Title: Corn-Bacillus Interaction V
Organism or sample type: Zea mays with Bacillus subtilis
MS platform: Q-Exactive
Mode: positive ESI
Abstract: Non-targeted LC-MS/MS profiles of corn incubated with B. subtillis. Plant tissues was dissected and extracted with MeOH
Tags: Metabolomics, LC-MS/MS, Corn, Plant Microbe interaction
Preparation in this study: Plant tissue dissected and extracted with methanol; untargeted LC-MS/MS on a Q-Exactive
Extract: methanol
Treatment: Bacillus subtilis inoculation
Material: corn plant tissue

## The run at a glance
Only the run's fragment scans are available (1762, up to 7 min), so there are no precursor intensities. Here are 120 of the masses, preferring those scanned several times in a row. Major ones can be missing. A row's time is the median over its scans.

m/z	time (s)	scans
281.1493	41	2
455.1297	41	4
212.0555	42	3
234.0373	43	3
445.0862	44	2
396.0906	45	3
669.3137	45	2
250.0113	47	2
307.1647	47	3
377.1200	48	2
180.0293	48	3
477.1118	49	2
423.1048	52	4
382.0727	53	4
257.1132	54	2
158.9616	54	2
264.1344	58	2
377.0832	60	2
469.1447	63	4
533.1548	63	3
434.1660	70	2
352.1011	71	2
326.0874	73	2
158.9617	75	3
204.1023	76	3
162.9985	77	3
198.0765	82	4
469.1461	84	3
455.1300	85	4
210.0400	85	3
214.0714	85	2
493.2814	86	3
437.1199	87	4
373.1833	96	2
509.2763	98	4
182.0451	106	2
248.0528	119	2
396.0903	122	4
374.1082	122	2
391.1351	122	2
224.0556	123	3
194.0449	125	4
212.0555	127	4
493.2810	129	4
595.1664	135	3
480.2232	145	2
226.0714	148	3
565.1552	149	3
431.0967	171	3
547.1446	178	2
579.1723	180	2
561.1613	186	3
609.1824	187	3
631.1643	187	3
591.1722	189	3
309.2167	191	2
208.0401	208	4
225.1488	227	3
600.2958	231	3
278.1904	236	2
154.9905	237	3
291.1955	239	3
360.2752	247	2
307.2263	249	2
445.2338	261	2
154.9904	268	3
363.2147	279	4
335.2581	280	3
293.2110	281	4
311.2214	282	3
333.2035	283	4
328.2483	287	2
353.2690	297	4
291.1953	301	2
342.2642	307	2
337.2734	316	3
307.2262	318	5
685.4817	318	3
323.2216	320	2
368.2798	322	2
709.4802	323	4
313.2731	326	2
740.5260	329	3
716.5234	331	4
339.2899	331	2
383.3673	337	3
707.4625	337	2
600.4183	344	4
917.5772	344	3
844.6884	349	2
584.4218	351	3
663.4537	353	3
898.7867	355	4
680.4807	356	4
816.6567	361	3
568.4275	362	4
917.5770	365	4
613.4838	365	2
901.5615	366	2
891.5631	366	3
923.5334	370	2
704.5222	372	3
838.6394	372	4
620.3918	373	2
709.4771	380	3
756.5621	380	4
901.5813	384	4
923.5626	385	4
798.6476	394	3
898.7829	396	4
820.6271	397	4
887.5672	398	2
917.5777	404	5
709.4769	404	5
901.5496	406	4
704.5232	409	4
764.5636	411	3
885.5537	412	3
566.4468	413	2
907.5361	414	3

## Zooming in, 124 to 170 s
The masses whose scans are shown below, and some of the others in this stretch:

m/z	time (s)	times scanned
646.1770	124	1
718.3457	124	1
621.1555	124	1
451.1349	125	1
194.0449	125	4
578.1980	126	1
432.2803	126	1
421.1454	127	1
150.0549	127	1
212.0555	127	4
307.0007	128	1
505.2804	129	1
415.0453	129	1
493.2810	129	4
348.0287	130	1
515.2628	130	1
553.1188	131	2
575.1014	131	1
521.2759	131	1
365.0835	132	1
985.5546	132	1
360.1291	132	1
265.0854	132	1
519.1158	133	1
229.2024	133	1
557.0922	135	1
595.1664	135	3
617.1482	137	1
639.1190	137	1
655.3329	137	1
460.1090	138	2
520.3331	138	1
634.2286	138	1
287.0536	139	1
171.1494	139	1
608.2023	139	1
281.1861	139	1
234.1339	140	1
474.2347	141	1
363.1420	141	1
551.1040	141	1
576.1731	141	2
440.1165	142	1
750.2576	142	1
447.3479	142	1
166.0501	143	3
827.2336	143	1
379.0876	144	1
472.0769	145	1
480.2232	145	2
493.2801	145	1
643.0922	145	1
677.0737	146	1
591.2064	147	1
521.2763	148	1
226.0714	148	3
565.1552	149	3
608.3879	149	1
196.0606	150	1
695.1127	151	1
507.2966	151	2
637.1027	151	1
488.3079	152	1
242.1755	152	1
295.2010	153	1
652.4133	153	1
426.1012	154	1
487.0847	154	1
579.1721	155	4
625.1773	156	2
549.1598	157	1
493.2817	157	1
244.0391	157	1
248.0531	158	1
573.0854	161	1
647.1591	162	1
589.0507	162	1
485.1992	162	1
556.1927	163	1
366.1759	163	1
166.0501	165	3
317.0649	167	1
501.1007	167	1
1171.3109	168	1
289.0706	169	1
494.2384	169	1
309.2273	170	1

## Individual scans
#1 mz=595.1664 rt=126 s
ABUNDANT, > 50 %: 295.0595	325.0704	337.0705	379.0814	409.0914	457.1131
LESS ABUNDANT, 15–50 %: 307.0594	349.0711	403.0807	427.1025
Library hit: Vicenin 2; C27H30O15; [M+H]+; O=c1cc(-c2ccc(O)cc2)oc2c(C3OC(CO)C(O)C(O)C3O)c(O)c(C3OC(CO)C(O)C(O)C3O)c(O)c12. Ambiguous: 5,7-dihydroxy-3-(4-hydroxyphenyl)-6,8-bis[3,4,5-trihydroxy-6-(hydroxymethyl)oxan-2-yl]chromen-4-one (O=c1c(-c2ccc(O)cc2)coc2c(C3OC(CO)C(O)C(O)C3O)c(O)c(C3OC(CO)C(O)C(O)C3O)c(O)c12) fits too. Belongs to Flavonoids.
Peaks: 295.0595 C17H11O5+; 307.0594 C18H11O5+; 325.0704 C18H13O6+; 337.0705 C19H13O6+; 427.1025 C22H19O9+; 457.1131 C23H21O10+

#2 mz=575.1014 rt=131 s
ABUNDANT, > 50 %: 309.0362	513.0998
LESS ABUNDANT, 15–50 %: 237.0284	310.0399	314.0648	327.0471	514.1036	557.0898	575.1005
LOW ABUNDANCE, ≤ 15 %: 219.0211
Likely formula C24H24O15 ([M+Na]+, ion C24H24NaO15+). Confidence 0.91.
Peaks: 309.0362 C15H10NaO6+; 314.0648 C13H14O9+•; 327.0471 C15H12NaO7+; 513.0998 C23H22NaO12+; 557.0898 C24H22NaO14+; 575.1005 C24H24NaO15+ (precursor)

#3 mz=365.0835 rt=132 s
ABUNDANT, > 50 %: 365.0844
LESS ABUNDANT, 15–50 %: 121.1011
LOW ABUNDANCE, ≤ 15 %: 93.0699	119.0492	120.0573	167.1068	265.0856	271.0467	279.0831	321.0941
Tentatively O=C(O)CC(=O)OCC1OC(Oc2ccccc2)C(O)C(O)C1O or a related isomer (C15H18O9, [M+Na]+). This scan alone may not settle the call. Confidence 0.53.
Peaks: 93.0699 C7H9+; 119.0492 C8H7O+; 120.0573 C8H8O+•; 121.1011 C9H13+; 167.1068 C10H15O2+; 279.0831 C12H16NaO6+; 321.0941 C14H18NaO7+; 365.0844 C15H18NaO9+ (precursor)

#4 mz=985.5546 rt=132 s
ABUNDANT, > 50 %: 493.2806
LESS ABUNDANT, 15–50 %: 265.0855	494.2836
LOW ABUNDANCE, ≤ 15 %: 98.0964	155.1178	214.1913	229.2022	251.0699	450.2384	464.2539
Best ion formula, uncertain: C56H73N8O8+. Confidence 0.62.
Peaks: 98.0964 C6H12N+; 155.1178 C8H15N2O+; 229.2022 C11H25N4O+; 251.0699 C16H11O3+

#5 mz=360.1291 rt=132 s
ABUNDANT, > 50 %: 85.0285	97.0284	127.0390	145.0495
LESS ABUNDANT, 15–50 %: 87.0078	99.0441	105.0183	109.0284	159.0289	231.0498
Appears at about the same time as scan 3, and the two masses fit one molecule, C15H18O9, as [M+Na]+ there and [M+NH4]+ here. Likely O=C(O)CC(=O)OCC1OC(Oc2ccccc2)C(O)C(O)C1O or a close isomer (C15H18O9, [M+NH4]+). Confidence 0.72.
Peaks: 85.0285 C4H5O2+; 87.0078 C3H3O3+; 97.0284 C5H5O2+; 99.0441 C5H7O2+; 105.0183 C3H5O4+; 109.0284 C6H5O2+; 127.0390 C6H7O3+; 145.0495 C6H9O4+; 159.0289 C6H7O5+; 231.0498 C9H11O7+

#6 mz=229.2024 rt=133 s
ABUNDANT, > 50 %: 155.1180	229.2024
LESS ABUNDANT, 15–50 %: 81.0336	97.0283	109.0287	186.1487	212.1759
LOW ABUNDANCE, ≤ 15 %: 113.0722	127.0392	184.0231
The ion is C11H25N4O+. This scan alone may not settle the call.

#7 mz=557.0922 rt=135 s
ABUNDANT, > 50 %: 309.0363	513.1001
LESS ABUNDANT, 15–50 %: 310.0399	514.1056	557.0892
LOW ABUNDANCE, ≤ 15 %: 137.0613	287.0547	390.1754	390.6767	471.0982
Likely formula C24H22O14 ([M+Na]+, ion C24H22NaO14+). Confidence 0.97.
Peaks: 287.0547 C15H11O6+; 309.0363 C15H10NaO6+; 513.1001 C23H22NaO12+; 557.0892 C24H22NaO14+ (precursor)

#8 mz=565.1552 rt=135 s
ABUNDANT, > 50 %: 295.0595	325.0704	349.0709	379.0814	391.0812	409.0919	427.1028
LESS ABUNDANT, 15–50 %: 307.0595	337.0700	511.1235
The ion is C26H29O14+. Confidence 1.00. Likely class: Flavonoids.
Peaks: 295.0595 C17H11O5+; 307.0595 C18H11O5+; 325.0704 C18H13O6+; 337.0700 C19H13O6+; 427.1028 C22H19O9+; 511.1235 C26H23O11+

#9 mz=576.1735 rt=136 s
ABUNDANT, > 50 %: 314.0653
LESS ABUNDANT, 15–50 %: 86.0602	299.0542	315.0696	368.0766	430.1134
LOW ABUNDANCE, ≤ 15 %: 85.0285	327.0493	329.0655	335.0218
Best ion formula, uncertain: C27H30NO13+. This scan alone may not settle the call. Confidence 0.66.
Peaks: 85.0285 C4H5O2+; 86.0602 C4H8NO+; 299.0542 C16H11O6+; 314.0653 C16H12NO6+; 327.0493 C17H11O7+; 329.0655 C17H13O7+; 368.0766 C19H14NO7+; 430.1134 C21H20NO9+

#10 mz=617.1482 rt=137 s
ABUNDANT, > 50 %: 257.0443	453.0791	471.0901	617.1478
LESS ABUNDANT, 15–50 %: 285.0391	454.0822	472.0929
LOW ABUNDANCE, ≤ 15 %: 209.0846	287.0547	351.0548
Comes out with scan 1, and the two masses fit one molecule, C27H30O15, as [M+H]+ there and [M+Na]+ here. So this ion is probably C27H30NaO15+.
Candidates for C27H30O15 [M+Na]+, with the chance of each: CC1OC(OC2C(c3c(O)cc(O)c4c(=O)c(O)c(-c5ccc(O)cc5)oc34)OC(CO)C(O)C2O)C(O)C(O)C1O: 0.14; Orientin 2''-O-rhamnoside, CC1OC(OC2C(c3c(O)cc(O)c4c(=O)cc(-c5ccc(O)c(O)c5)oc34)OC(CO)C(O)C2O)C(O)C(O)C1O: 0.05; 2''-O-rhamnosylisoorietin, CC1OC(OC2C(c3c(O)cc4oc(-c5ccc(O)c(O)c5)cc(=O)c4c3O)OC(CO)C(O)C2O)C(O)C(O)C1O: 0.03; other: 0.78
Peaks: 257.0443 C14H9O5+; 285.0391 C15H9O6+; 287.0547 C15H11O6+; 453.0791 C21H18NaO10+; 471.0901 C21H20NaO11+; 617.1478 C27H30NaO15+ (precursor)

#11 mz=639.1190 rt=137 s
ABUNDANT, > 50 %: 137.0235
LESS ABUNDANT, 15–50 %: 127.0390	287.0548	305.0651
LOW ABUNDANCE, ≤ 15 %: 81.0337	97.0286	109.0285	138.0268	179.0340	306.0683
Best ion formula, uncertain: C27H27O18+. Confidence 0.83.
Peaks: 81.0337 C5H5O+; 97.0286 C5H5O2+; 109.0285 C6H5O2+; 127.0390 C6H7O3+; 137.0235 C7H5O3+; 179.0340 C9H7O4+; 287.0548 C15H11O6+; 305.0651 C15H13O7+

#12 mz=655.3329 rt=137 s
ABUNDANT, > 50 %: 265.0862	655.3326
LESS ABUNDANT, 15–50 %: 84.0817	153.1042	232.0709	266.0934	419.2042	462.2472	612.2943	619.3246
Low-mass fragments fit 84.0817 C5H10N+. Possible markers: 84.0817 (lysine or pipecolate immonium).

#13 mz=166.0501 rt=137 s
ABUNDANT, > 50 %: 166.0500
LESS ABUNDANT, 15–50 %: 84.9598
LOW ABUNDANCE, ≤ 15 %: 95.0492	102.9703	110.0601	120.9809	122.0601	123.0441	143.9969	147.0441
The ion is C8H8NO3+. Possibly formed in the source.

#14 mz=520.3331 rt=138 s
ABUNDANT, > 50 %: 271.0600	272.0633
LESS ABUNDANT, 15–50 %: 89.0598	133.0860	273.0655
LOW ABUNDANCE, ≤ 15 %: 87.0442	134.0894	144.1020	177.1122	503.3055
[M+NH4]+ of C22H46O12, probably undecaethylene glycol, OCCOCCOCCOCCOCCOCCOCCOCCOCCOCCOCCO.

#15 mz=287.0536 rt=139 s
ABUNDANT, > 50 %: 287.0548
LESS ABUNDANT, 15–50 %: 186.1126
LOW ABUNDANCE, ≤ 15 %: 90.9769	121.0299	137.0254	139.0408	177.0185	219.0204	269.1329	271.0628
The ion is C15H11O6+. Possibly formed in the source.

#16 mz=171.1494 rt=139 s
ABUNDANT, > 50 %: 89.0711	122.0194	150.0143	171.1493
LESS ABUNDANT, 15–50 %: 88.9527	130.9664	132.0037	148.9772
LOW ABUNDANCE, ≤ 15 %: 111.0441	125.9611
Best ion formula, uncertain: C9H19N2O+. This ion alone may not settle the call. Some main peaks are unassigned, so the spectrum may be mixed.

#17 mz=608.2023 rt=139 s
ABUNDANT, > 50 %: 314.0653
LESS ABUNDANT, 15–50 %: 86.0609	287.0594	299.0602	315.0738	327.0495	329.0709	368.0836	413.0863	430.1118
Low-mass fragments fit 86.0609 C4H8NO+.

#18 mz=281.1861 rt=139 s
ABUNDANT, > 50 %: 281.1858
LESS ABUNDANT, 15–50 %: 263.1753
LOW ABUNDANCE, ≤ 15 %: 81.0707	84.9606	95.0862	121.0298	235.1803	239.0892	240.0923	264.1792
Likely formula C15H24N2O3 ([M+H]+, ion C15H25N2O3+). Confidence 0.84.
Peaks: 81.0707 C6H9+; 95.0862 C7H11+; 235.1803 C14H23N2O+; 263.1753 C15H23N2O2+; 281.1858 C15H25N2O3+ (precursor)

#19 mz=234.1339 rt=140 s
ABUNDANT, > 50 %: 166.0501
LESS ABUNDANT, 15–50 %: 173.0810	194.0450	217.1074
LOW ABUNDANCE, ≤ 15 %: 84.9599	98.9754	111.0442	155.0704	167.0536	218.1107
The ion is C10H20NO5+. Some main peaks are unassigned, so the spectrum may be mixed.

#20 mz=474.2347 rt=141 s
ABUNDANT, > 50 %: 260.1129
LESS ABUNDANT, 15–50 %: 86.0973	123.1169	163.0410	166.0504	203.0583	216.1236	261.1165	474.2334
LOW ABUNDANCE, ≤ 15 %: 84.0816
Best ion formula, uncertain: C22H36NO10+. Confidence 0.70.
Peaks: 84.0816 C5H10N+; 86.0973 C5H12N+; 123.1169 C9H15+; 166.0504 C8H8NO3+; 203.0583 C11H9NO3+•; 216.1236 C10H18NO4+; 260.1129 C11H18NO6+; 474.2334 C22H36NO10+ (precursor)

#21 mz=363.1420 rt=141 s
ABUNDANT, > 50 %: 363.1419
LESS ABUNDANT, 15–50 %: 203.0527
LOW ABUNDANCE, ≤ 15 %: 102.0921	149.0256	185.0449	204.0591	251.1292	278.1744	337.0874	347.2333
Likely formula C17H24O7 ([M+Na]+, ion C17H24NaO7+). This scan alone may not settle the call. Confidence 0.72.
Peaks: 185.0449 C8H9O5+; 203.0527 C6H12NaO6+; 251.1292 C14H19O4+; 363.1419 C17H24NaO7+ (precursor)

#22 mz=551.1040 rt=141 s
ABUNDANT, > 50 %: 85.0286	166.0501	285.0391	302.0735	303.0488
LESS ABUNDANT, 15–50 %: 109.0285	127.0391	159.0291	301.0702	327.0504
Tentatively Quercetin 3-O-malonylglucoside, O=C(O)CC(=O)OCC1OC(Oc2c(-c3ccc(O)c(O)c3)oc3cc(O)cc(O)c3c2=O)C(O)C(O)C1O or a related isomer (C24H22O15, [M+H]+). Confidence 0.51.
Peaks: 85.0286 C4H5O2+; 109.0285 C6H5O2+; 127.0391 C6H7O3+; 159.0291 C6H7O5+; 285.0391 C15H9O6+; 301.0702 C16H13O6+; 303.0488 C15H11O7+; 327.0504 C17H11O7+

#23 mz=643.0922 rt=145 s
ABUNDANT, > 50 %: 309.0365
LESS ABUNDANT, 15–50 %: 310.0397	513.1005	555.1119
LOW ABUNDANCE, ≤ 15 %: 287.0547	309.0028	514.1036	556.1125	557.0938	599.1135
Likely formula C27H24O17 ([M+Na]+, ion C27H24NaO17+). Confidence 0.97. Likely class: Flavonoids.
Peaks: 287.0547 C15H11O6+; 309.0365 C15H10NaO6+; 557.0938 C26H21O14+

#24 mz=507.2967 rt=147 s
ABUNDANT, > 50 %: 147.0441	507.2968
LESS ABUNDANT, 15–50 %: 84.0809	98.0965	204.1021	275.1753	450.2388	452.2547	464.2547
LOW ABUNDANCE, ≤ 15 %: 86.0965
Likely formula C29H38N4O4 ([M+H]+, ion C29H39N4O4+). Confidence 0.88.
Peaks: 84.0809 C5H10N+; 86.0965 C5H12N+; 98.0965 C6H12N+; 147.0441 C9H7O2+; 204.1021 C12H14NO2+; 275.1753 C16H23N2O2+; 450.2388 C26H32N3O4+; 452.2547 C26H34N3O4+; 464.2547 C27H34N3O4+; 507.2968 C29H39N4O4+ (precursor)

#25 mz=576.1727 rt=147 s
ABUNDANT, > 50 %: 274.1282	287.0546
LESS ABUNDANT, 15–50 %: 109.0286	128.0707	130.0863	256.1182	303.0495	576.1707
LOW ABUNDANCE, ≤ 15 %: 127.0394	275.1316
Best ion formula, uncertain: C27H30NO13+. Confidence 0.71.
Peaks: 109.0286 C6H5O2+; 127.0394 C6H7O3+; 128.0707 C6H10NO2+; 130.0863 C6H12NO2+; 256.1182 C12H18NO5+; 274.1282 C12H20NO6+; 287.0546 C15H11O6+; 303.0495 C15H11O7+; 576.1707 C27H30NO13+ (precursor)

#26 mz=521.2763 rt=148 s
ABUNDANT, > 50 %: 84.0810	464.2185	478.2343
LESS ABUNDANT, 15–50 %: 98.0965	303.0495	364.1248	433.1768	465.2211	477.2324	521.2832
Likely formula C29H36N4O5 ([M+H]+, ion C29H37N4O5+). Confidence 0.88.
Peaks: 84.0810 C5H10N+; 98.0965 C6H12N+; 433.1768 C25H25N2O5+; 464.2185 C26H30N3O5+; 478.2343 C27H32N3O5+

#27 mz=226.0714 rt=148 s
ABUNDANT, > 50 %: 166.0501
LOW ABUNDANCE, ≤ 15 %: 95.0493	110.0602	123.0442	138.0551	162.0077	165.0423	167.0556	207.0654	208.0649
[M+H]+ of C10H11NO5; best candidate, uncertain: HDMBOA, COc1ccc2c(c1)OC(O)C(=O)N2OC. Confidence 0.63.
Candidates for C10H11NO5 [M+H]+, with the chance of each: HDMBOA, COc1ccc2c(c1)OC(O)C(=O)N2OC: 0.63; 4-hydroxy-2,7-dimethoxy-1,4-benzoxazin-3-one, COc1ccc2c(c1)OC(OC)C(=O)N2O: 0.04; COC(=O)C(=O)Nc1cc(OC)ccc1O (in silico): 0.03; other: 0.30
Peaks: 95.0493 C6H7O+; 110.0602 C6H8NO+; 123.0442 C7H7O2+; 138.0551 C7H8NO2+; 166.0501 C8H8NO3+

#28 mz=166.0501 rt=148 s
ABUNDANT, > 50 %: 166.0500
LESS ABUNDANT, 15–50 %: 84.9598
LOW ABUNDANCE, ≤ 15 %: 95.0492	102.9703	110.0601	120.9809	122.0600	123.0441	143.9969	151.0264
The ion is C8H8NO3+. Possibly formed in the source.

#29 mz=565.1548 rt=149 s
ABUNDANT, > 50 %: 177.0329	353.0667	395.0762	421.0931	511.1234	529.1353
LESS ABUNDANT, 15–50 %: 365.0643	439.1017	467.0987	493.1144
Likely formula C26H28O14 ([M+H]+, ion C26H29O14+). Confidence 0.94.
Candidates for C26H28O14 [M+H]+, with the chance of each: CC1OC(c2c(O)c(C3OCC(O)C(O)C3O)c3oc(-c4ccc(O)c(O)c4)cc(=O)c3c2O)C(O)C(O)C1O: 0.17; CC1OC(c2c(O)c(C3OCC(O)C(O)C3O)c(O)c3c(=O)cc(-c4ccc(O)c(O)c4)oc23)C(O)C(O)C1O: 0.10; other: 0.73
Peaks: 353.0667 C19H13O7+; 421.0931 C23H17O8+; 439.1017 C23H19O9+; 467.0987 C24H19O10+; 493.1144 C26H21O10+; 511.1234 C26H23O11+; 529.1353 C26H25O12+

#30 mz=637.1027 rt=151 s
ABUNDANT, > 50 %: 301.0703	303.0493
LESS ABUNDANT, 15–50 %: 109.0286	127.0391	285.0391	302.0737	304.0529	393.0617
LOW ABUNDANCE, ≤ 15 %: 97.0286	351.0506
Likely formula C27H24O18 ([M+H]+, ion C27H25O18+). Confidence 0.93. Likely class: Flavonoids.
Peaks: 97.0286 C5H5O2+; 109.0286 C6H5O2+; 127.0391 C6H7O3+; 285.0391 C15H9O6+; 301.0703 C16H13O6+; 303.0493 C15H11O7+; 351.0506 C19H11O7+; 393.0617 C21H13O8+

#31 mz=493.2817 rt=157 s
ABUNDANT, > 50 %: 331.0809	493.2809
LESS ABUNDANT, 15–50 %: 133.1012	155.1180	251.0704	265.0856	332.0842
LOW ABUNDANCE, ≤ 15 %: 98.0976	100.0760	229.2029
The ion is C28H37N4O4+. This scan alone may not settle the call.

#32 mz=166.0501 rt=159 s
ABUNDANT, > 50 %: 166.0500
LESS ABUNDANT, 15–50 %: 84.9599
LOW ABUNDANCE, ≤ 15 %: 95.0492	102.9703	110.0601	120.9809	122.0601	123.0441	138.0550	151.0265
The ion is C8H8NO3+. Possibly formed in the source.

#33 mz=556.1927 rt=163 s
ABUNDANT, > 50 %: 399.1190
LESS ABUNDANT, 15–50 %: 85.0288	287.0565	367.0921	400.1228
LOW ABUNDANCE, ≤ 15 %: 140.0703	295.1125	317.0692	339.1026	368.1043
Low-mass fragments fit 85.0288 C4H5O2+. Formula candidates: C27H30N3O10+ 0.08.

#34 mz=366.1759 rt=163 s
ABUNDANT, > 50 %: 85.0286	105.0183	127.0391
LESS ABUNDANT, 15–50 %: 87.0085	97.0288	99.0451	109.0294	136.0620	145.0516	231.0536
The ion is C15H28NO9+. Confidence 0.98. Likely class: Fatty Acyls.
Peaks: 85.0286 C4H5O2+; 87.0085 C3H3O3+; 97.0288 C5H5O2+; 99.0451 C5H7O2+; 105.0183 C3H5O4+; 109.0294 C6H5O2+; 127.0391 C6H7O3+

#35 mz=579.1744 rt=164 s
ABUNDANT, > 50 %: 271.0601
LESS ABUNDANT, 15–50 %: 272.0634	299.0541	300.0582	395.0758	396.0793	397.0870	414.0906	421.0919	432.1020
Best ion formula, uncertain: C27H31O14+. This scan alone may not settle the call. Confidence 0.74.
Candidates for C27H30O14 [M+H]+, with the chance of each: Rhoifolin, CC1OC(OC2C(Oc3cc(O)c4c(=O)cc(-c5ccc(O)cc5)oc4c3)OC(CO)C(O)C2O)C(O)C(O)C1O: 0.10; CC1OC(OC2OC(COc3cc(O)c4c(=O)cc(-c5ccc(O)cc5)oc4c3)C(O)C(O)C2O)C(O)C(O)C1O: 0.04; Cc1c(OC2OC(CO)C(O)C(O)C2OC2OC(C)C(O)C(O)C2O)cc2c(c1O)C(=O)c1ccc(O)cc1C2=O: 0.03; other: 0.83
Peaks: 271.0601 C15H11O5+; 299.0541 C16H11O6+

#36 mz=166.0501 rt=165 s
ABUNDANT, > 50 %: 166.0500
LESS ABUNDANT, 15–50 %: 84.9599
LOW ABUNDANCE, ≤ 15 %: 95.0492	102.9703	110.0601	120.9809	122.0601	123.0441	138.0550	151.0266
Reads as calcium adduct ion (CaC2H12N3O3+). Confidence 0.59.

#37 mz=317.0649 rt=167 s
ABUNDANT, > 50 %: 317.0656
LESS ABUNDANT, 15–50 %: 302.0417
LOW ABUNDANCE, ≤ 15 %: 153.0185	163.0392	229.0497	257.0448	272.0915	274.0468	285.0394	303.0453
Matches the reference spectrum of Isorhamnetin. Formula C16H12O7, ion [M+H]+, structure COc1cc(-c2oc3cc(O)cc(O)c3c(=O)c2O)ccc1O. Ambiguous: Tamarixetin (COc1ccc(-c2oc3cc(O)cc(O)c3c(=O)c2O)cc1O) fits too. (Phenylpropanoids and polyketides / Flavonoids).
Peaks: 153.0185 C7H5O4+; 229.0497 C13H9O4+; 257.0448 C14H9O5+; 274.0468 C14H10O6+•; 285.0394 C15H9O6+; 302.0417 C15H10O7+•; 317.0656 C16H13O7+ (precursor)

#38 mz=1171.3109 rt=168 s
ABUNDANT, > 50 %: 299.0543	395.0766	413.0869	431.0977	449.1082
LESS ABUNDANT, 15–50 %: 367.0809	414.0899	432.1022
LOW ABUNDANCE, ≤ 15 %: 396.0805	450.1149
The ion is C54H59O29+. This ion alone may not settle the call. Confidence 0.90.
Peaks: 299.0543 C16H11O6+; 367.0809 C20H15O7+; 395.0766 C21H15O8+; 413.0869 C21H17O9+; 431.0977 C21H19O10+; 449.1082 C21H21O11+; 450.1149 C21H22O11+•

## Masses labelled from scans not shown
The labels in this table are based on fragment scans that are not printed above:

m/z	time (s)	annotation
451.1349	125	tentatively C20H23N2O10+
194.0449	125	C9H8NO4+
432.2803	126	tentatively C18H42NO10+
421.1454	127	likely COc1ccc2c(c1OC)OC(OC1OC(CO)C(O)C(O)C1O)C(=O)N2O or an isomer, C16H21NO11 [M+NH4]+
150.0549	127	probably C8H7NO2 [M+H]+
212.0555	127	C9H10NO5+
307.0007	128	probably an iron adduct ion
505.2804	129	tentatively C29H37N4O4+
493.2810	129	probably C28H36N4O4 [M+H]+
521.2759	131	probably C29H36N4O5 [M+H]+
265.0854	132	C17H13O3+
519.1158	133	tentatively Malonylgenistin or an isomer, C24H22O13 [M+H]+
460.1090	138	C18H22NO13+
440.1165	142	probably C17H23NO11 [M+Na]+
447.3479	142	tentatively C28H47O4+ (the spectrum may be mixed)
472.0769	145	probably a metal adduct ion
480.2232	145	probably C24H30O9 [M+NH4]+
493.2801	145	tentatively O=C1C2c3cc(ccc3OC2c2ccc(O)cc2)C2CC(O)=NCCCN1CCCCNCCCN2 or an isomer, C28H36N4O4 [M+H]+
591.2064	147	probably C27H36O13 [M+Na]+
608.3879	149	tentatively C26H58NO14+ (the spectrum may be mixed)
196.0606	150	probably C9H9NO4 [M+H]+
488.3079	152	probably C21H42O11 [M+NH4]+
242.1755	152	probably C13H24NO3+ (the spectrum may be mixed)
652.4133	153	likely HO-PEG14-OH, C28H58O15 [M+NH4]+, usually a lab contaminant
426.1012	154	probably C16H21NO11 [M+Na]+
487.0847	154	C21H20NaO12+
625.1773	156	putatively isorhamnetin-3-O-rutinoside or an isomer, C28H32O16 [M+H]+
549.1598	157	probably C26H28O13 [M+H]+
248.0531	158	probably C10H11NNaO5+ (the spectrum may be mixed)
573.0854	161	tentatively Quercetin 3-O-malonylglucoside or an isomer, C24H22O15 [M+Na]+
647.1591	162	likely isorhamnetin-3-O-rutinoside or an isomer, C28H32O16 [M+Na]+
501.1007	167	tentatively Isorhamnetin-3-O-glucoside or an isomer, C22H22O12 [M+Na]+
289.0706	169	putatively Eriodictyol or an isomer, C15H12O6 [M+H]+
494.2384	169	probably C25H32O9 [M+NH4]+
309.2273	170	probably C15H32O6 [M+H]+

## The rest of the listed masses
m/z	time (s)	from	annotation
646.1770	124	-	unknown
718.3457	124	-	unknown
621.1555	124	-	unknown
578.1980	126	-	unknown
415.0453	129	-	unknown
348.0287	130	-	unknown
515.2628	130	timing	probably [M+Na]+ of the molecule that gives 493.2810 (C28H36N4O4)
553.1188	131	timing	probably [M+H]+ of the molecule that gives 575.1014 (C24H24O15)
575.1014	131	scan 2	probably C24H24O15 [M+Na]+
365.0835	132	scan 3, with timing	probably [M+Na]+ of the molecule that gives 360.1291 (likely O=C(O)CC(=O)OCC1OC(Oc2ccccc2)C(O)C(O)C1O or an isomer)
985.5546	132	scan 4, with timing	probably [2M+H]+ of the molecule that gives 493.2810 (C28H36N4O4)
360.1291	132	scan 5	likely O=C(O)CC(=O)OCC1OC(Oc2ccccc2)C(O)C(O)C1O or an isomer, C15H18O9 [M+NH4]+
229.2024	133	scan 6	probably C11H25N4O+
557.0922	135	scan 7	probably C24H22O14 [M+Na]+
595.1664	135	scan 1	putatively Vicenin 2 or an isomer, C27H30O15 [M+H]+
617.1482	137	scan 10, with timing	probably [M+Na]+ of the molecule that gives 595.1664 (putatively Vicenin 2 or an isomer)
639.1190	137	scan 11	tentatively C27H27O18+
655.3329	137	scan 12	unknown
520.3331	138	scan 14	likely undecaethylene glycol, C22H46O12 [M+NH4]+, usually a lab contaminant
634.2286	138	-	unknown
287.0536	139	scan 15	probably C15H11O6+
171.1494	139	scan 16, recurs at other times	tentatively C9H19N2O+ (the spectrum may be mixed) (perhaps background, or a peak's tail)
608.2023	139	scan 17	unknown
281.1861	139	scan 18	probably C15H24N2O3 [M+H]+
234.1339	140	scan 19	probably C10H20NO5+ (the spectrum may be mixed)
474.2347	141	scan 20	tentatively C22H36NO10+
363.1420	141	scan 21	probably C17H24O7 [M+Na]+
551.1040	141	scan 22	tentatively Quercetin 3-O-malonylglucoside or an isomer, C24H22O15 [M+H]+
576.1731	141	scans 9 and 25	tentatively C27H30NO13+
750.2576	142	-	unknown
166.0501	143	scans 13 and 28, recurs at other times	probably C8H8NO3+ (perhaps background, or a peak's tail)
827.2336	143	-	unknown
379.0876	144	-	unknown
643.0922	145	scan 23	probably C27H24O17 [M+Na]+
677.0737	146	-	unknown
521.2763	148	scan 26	probably C29H36N4O5 [M+H]+
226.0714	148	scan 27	tentatively HDMBOA, C10H11NO5 [M+H]+
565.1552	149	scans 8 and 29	probably C26H28O14 [M+H]+
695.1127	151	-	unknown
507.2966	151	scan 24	probably C29H38N4O4 [M+H]+
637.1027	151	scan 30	probably C27H24O18 [M+H]+
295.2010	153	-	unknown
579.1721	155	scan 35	tentatively C27H31O14+
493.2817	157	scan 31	probably C28H37N4O4+
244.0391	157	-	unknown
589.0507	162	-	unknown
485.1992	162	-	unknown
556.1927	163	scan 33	unknown
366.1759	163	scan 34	C15H28NO9+
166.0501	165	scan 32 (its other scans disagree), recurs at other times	probably C8H8NO3+ (perhaps background, or a peak's tail)
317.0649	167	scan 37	putatively Isorhamnetin or an isomer, C16H12O7 [M+H]+
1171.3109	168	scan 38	probably C54H59O29+

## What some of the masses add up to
- At 129 s, 3 masses probably come from one molecule, C28H36N4O4: 493.2810 [M+H]+, 515.2628 [M+Na]+ and 985.5546 [2M+H]+.
- At 131 s, 2 masses probably come from one molecule, C24H24O15: 575.1014 [M+Na]+ and 553.1188 [M+H]+.
- At 132 s, 2 masses probably come from one molecule, likely O=C(O)CC(=O)OCC1OC(Oc2ccccc2)C(O)C(O)C1O or an isomer (C15H18O9): 360.1291 [M+NH4]+ and 365.0835 [M+Na]+.
- At 135 s, 2 masses probably come from one molecule, putatively Vicenin 2 or an isomer (C27H30O15): 595.1664 [M+H]+ and 617.1482 [M+Na]+.